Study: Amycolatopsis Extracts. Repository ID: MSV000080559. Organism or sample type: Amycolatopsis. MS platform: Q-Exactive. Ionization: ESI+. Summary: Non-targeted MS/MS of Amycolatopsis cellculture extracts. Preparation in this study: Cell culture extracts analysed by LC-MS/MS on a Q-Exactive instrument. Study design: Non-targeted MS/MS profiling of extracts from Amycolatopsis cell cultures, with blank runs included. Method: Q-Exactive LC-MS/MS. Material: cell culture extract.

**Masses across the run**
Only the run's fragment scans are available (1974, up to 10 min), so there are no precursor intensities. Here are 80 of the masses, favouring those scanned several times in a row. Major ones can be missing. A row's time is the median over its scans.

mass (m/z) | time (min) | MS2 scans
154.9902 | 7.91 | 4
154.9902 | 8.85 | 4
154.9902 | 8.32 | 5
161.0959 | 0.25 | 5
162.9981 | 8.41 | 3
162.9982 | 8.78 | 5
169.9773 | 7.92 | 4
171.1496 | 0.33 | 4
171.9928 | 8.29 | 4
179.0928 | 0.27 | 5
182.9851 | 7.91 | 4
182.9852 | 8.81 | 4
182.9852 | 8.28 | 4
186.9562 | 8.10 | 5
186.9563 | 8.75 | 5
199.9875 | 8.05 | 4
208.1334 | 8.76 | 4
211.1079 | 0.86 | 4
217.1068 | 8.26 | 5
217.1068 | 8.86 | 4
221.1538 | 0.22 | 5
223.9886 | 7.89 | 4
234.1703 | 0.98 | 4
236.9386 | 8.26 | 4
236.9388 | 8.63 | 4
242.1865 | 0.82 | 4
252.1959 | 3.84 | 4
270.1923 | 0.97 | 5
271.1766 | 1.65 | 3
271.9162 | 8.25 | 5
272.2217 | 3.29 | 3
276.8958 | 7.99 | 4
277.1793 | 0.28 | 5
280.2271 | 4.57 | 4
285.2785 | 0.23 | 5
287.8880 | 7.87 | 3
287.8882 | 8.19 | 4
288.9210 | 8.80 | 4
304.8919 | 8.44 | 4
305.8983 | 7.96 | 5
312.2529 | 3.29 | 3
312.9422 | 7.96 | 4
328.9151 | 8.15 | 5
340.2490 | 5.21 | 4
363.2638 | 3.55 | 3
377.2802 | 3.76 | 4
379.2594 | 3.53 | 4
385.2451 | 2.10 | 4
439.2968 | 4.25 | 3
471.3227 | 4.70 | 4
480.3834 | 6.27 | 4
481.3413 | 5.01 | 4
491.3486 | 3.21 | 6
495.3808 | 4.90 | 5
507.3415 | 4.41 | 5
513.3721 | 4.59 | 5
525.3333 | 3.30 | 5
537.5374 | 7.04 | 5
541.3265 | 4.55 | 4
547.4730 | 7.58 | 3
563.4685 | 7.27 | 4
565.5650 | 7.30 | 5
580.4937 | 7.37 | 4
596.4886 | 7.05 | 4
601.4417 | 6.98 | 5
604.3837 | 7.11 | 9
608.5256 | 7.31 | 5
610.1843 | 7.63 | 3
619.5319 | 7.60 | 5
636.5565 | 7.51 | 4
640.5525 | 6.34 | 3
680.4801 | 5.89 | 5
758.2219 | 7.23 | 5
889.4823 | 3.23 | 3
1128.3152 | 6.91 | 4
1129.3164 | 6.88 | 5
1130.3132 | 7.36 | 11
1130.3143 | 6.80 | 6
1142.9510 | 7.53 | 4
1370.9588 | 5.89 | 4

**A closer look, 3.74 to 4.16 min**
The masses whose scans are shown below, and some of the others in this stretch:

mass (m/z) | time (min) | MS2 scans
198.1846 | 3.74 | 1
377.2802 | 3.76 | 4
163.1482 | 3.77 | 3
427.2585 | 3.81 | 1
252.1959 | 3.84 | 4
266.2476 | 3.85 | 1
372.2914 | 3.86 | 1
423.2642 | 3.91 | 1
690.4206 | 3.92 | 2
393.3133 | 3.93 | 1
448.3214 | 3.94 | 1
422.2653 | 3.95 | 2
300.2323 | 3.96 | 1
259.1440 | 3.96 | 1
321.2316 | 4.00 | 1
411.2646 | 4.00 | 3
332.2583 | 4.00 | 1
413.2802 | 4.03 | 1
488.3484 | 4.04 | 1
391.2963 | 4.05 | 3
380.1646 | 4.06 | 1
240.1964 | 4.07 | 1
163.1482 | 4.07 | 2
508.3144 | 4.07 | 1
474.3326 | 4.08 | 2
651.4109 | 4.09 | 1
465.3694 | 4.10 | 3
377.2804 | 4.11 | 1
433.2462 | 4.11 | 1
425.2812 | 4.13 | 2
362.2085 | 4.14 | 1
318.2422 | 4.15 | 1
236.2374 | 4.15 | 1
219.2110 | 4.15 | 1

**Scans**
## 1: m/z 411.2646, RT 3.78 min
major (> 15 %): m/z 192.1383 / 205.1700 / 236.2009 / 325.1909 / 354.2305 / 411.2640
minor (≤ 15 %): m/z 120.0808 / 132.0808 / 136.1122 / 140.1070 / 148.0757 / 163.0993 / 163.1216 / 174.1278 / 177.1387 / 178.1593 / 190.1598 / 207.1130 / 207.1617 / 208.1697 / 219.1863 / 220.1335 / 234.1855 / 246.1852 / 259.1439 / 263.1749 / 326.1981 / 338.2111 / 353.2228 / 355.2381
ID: Likely formula C25H34N2O3 ([M+H]+, ion C25H35N2O3+).
Peaks: 411.2640 precursor; 355.2381 C22H31N2O2+ loss of C3H4O; 354.2305 C22H30N2O2+•; 353.2228 C22H29N2O2+ loss of C3H6O; 338.2111 C22H28NO2+ loss of C3H7NO; 325.1909 C20H25N2O2+ loss of C5H10O; 246.1852 C16H24NO+; 236.2009 C15H26NO+; 234.1855 C15H24NO+; 220.1335 C13H18NO2+; 219.1863 C14H23N2+; 207.1130 C11H15N2O2+; 205.1700 C13H21N2+; 192.1383 C12H18NO+; 174.1278 C12H16N+; 163.0993 C10H13NO+•; 140.1070 C8H14NO+; 136.1122 C9H14N+; 132.0808 C9H10N+; 120.0808 C8H10N+

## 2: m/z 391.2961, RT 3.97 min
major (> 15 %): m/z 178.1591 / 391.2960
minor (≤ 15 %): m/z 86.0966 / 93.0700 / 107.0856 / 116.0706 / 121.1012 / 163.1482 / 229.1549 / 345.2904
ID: Likely formula C23H38N2O3 ([M+H]+, ion C23H39N2O3+).
Peaks: 391.2960 precursor; 345.2904 C22H37N2O+ loss of CH2O2; 229.1549 C11H21N2O3+; 178.1591 C12H20N+; 163.1482 C12H19+; 121.1012 C9H13+; 116.0706 C5H10NO2+; 86.0966 C5H12N+

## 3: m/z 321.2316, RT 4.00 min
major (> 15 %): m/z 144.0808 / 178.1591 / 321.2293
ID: Best ion formula, uncertain: C22H29N2+.
Peaks: 321.2293 precursor; 178.1591 C12H20N+; 144.0808 C10H10N+

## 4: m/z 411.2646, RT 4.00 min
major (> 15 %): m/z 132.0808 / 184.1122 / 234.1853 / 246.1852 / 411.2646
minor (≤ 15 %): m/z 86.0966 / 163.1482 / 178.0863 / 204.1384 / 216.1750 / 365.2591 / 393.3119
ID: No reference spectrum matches. Formula candidates: C25H35N2O3+, score 0.86. The first would be C25H34N2O3 as [M+H]+. If C25H35N2O3+: fragment formulas: 365.2591 C24H33N2O+, 246.1852 C16H24NO+, 234.1853 C15H24NO+, 216.1750 C15H22N+, 184.1122 C13H14N+, 178.0863 C10H12NO2+, 163.1482 C12H19+, 132.0808 C9H10N+.

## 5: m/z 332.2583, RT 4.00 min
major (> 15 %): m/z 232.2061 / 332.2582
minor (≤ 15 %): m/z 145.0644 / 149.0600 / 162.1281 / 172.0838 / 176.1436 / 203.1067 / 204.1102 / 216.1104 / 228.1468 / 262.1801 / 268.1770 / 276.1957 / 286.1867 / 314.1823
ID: Likely formula C21H33NO2 ([M+H]+, ion C21H34NO2+).
Peaks: 332.2582 precursor; 276.1957 C17H26NO2+ loss of C4H8; 262.1801 C16H24NO2+ loss of C5H10; 232.2061 C16H26N+; 203.1067 C13H15O2+; 149.0600 C9H9O2+

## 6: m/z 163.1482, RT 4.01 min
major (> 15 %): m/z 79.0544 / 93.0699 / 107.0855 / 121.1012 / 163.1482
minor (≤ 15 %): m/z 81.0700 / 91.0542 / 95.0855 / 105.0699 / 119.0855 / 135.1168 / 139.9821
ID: Ion formula C12H19+; adduct and structure open.
Peaks: 163.1482 precursor; 135.1168 C10H15+ loss of C2H4; 121.1012 C9H13+ loss of C3H6; 107.0855 C8H11+ loss of C4H8; 105.0699 C8H9+ loss of C4H10; 93.0699 C7H9+ loss of C5H10; 91.0542 C7H7+ loss of C5H12; 79.0544 C6H7+ loss of C6H12

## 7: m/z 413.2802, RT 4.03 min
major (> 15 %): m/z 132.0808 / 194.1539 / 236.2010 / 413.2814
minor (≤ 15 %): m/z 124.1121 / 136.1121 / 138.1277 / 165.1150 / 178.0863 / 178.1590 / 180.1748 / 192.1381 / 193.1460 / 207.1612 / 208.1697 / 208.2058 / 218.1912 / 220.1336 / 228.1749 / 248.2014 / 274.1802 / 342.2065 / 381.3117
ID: Likely formula C25H36N2O3 ([M+H]+, ion C25H37N2O3+).
Peaks: 413.2814 precursor; 342.2065 C21H28NO3+ loss of C4H9N; 248.2014 C16H26NO+; 236.2010 C15H26NO+; 228.1749 C16H22N+; 208.1697 C13H22NO+; 194.1539 C12H20NO+; 192.1381 C12H18NO+; 178.0863 C10H12NO2+; 138.1277 C9H16N+; 136.1121 C9H14N+; 132.0808 C9H10N+

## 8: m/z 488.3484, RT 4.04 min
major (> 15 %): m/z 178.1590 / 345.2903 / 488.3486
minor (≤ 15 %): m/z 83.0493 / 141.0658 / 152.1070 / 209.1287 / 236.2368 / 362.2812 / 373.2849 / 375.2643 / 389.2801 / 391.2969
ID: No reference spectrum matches. Formula candidates: C28H46N3O4+, score 0.31. Fragments with one fitting formula: 141.0658 C6H9N2O2+.

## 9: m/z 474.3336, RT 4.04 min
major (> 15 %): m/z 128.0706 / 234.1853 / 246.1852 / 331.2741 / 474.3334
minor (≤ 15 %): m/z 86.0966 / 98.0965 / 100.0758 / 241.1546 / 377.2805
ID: Ion formula C27H44N3O4+; adduct and structure open. Class: Carboxylic acids and derivatives.
Peaks: 474.3334 precursor; 331.2741 C21H35N2O+; 246.1852 C16H24NO+; 241.1546 C12H21N2O3+; 234.1853 C15H24NO+; 128.0706 C6H10NO2+; 98.0965 C6H12N+; 86.0966 C5H12N+

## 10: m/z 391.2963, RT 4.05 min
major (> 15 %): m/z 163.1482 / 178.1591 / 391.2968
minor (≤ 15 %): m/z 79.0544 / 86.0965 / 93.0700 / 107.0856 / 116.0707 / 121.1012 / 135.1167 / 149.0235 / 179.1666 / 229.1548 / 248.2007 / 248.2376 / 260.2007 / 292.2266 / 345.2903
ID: Best ion formula, uncertain: C23H39N2O3+.
Peaks: 391.2968 precursor; 345.2903 C22H37N2O+ loss of CH2O2; 260.2007 C17H26NO+; 248.2007 C16H26NO+; 229.1548 C11H21N2O3+; 178.1591 C12H20N+; 163.1482 C12H19+; 149.0235 C8H5O3+; 121.1012 C9H13+; 116.0707 C5H10NO2+; 107.0856 C8H11+; 93.0700 C7H9+; 86.0965 C5H12N+

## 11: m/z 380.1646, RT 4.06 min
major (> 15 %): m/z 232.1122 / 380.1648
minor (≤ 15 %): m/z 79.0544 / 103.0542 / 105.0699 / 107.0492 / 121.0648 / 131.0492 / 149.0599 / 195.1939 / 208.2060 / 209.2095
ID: Likely formula C26H22NO2 ([M]+, ion C26H22NO2+).
Peaks: 380.1648 precursor; 232.1122 C17H14N+; 131.0492 C9H7O+; 107.0492 C7H7O+; 103.0542 C8H7+; 79.0544 C6H7+
Candidates for C26H22NO2 [M]+, with the chance of each: O=C(O)C(Cc1ccccc1)[n+]1cc(-c2ccccc2)cc(-c2ccccc2)c1 (in silico), p=0.07; O=C(O)C(Cc1ccccc1)[n+]1c(-c2ccccc2)cccc1-c1ccccc1 (in silico), p=0.05; none of these, p=0.88

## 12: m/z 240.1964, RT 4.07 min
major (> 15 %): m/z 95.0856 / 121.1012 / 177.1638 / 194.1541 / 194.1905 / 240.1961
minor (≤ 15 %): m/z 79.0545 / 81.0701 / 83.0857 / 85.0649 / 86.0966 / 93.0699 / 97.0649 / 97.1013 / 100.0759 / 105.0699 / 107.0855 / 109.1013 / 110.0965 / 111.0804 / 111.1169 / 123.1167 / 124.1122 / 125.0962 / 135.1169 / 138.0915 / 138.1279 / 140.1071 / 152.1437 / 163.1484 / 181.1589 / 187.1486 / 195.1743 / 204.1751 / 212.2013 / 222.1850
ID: Ion formula C14H26NO2+; adduct and structure open.
Peaks: 240.1961 precursor; 222.1850 C14H24NO+ loss of H2O; 212.2013 C13H26NO+ loss of CO; 204.1751 C14H22N+ loss of 2 H2O; 195.1743 C13H23O+ loss of CH3NO; 194.1905 C13H24N+ loss of CH2O2; 194.1541 C12H20NO+ loss of C2H6O; 187.1486 C14H19+ loss of 2 H2O + NH3; 181.1589 C12H21O+ loss of C2H5NO; 177.1638 C13H21+ loss of CH5NO2; 163.1484 C12H19+ loss of C2H7NO2; 152.1437 C10H18N+ loss of C4H8O2; 140.1071 C8H14NO+; 138.1279 C9H16N+; 138.0915 C8H12NO+; 135.1169 C10H15+; 125.0962 C8H13O+; 124.1122 C8H14N+; 123.1167 C9H15+; 121.1012 C9H13+; 111.1169 C8H15+; 111.0804 C7H11O+; 110.0965 C7H12N+; 109.1013 C8H13+; 107.0855 C8H11+; 105.0699 C8H9+; 100.0759 C5H10NO+; 97.1013 C7H13+; 97.0649 C6H9O+; 95.0856 C7H11+; 93.0699 C7H9+; 86.0966 C5H12N+; 85.0649 C5H9O+; 83.0857 C6H11+; 81.0701 C6H9+; 79.0545 C6H7+
Candidates, with the chance of each: 14-amino-14-oxotetradecanoic acid, NC(=O)CCCCCCCCCCCCC(=O)O as [M+H-H2O]+ (in silico), p=0.11; azacyclopentadecane-2,15-dione, O=C1CCCCCCCCCCCCC(=O)N1 as [M+H]+, p=0.09; 13-cyanotridecanoic acid, N#CCCCCCCCCCCCCC(=O)O as [M+H]+, p=0.05; none of these, p=0.75

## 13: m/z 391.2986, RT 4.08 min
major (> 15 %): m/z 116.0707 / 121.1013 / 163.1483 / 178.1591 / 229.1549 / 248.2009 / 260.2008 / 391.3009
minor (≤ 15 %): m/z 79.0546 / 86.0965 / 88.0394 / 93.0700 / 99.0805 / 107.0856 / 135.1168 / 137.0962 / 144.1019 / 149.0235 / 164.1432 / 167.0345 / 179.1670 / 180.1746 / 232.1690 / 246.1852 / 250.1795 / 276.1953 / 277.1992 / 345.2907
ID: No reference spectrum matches. No formula scored well. Fragments with one fitting formula: 163.1483 C12H19+, 121.1013 C9H13+, 116.0707 C5H10NO2+, 107.0856 C8H11+, 93.0700 C7H9+, 86.0965 C5H12N+.

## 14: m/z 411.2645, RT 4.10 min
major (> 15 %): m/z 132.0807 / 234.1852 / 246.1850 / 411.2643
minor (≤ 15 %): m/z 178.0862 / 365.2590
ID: Formula only (level 4): C25H34N2O3, [M+H]+.
Peaks: 411.2643 precursor; 246.1850 C16H24NO+; 234.1852 C15H24NO+; 132.0807 C9H10N+

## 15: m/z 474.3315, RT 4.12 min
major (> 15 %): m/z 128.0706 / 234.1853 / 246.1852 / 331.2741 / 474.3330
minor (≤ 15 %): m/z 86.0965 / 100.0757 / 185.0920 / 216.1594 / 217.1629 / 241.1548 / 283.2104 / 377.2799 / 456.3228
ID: Ion formula C27H44N3O4+; adduct and structure open. Class: Carboxylic acids and derivatives.
Peaks: 474.3330 precursor; 331.2741 C21H35N2O+; 246.1852 C16H24NO+; 241.1548 C12H21N2O3+; 234.1853 C15H24NO+; 185.0920 C8H13N2O3+; 128.0706 C6H10NO2+

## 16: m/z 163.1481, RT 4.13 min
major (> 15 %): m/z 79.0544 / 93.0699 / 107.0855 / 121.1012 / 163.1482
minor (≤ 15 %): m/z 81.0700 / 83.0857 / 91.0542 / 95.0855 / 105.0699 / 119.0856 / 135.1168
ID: Ion formula C12H19+; adduct and structure open.
Peaks: 163.1482 precursor; 135.1168 C10H15+ loss of C2H4; 121.1012 C9H13+ loss of C3H6; 107.0855 C8H11+ loss of C4H8; 105.0699 C8H9+ loss of C4H10; 93.0699 C7H9+ loss of C5H10; 91.0542 C7H7+ loss of C5H12; 79.0544 C6H7+ loss of C6H12

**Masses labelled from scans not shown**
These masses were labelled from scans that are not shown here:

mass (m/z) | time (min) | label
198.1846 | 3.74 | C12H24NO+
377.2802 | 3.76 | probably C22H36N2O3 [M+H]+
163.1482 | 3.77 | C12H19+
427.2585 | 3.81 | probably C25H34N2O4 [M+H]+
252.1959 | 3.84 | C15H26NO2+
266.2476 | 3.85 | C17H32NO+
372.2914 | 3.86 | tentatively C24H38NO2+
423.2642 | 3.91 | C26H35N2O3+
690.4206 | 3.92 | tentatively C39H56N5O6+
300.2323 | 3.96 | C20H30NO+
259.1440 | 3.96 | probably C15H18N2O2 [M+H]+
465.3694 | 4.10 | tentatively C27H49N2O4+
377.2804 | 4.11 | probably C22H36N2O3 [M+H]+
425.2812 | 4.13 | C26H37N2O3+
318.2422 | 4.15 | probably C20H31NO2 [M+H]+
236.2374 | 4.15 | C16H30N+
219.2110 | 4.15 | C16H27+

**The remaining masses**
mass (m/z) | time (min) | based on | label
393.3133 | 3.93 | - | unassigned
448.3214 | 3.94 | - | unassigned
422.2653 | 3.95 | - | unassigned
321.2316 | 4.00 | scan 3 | tentatively C22H29N2+
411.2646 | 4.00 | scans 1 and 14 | probably C25H34N2O3 [M+H]+
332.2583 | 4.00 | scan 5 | probably C21H33NO2 [M+H]+
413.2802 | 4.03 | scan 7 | probably C25H36N2O3 [M+H]+
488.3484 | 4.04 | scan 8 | unassigned
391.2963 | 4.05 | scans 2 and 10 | probably C23H38N2O3 [M+H]+
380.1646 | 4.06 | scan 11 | probably C26H22NO2 [M]+
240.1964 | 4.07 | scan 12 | C14H26NO2+
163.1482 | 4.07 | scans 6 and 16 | C12H19+
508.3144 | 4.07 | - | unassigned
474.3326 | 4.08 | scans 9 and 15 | C27H44N3O4+
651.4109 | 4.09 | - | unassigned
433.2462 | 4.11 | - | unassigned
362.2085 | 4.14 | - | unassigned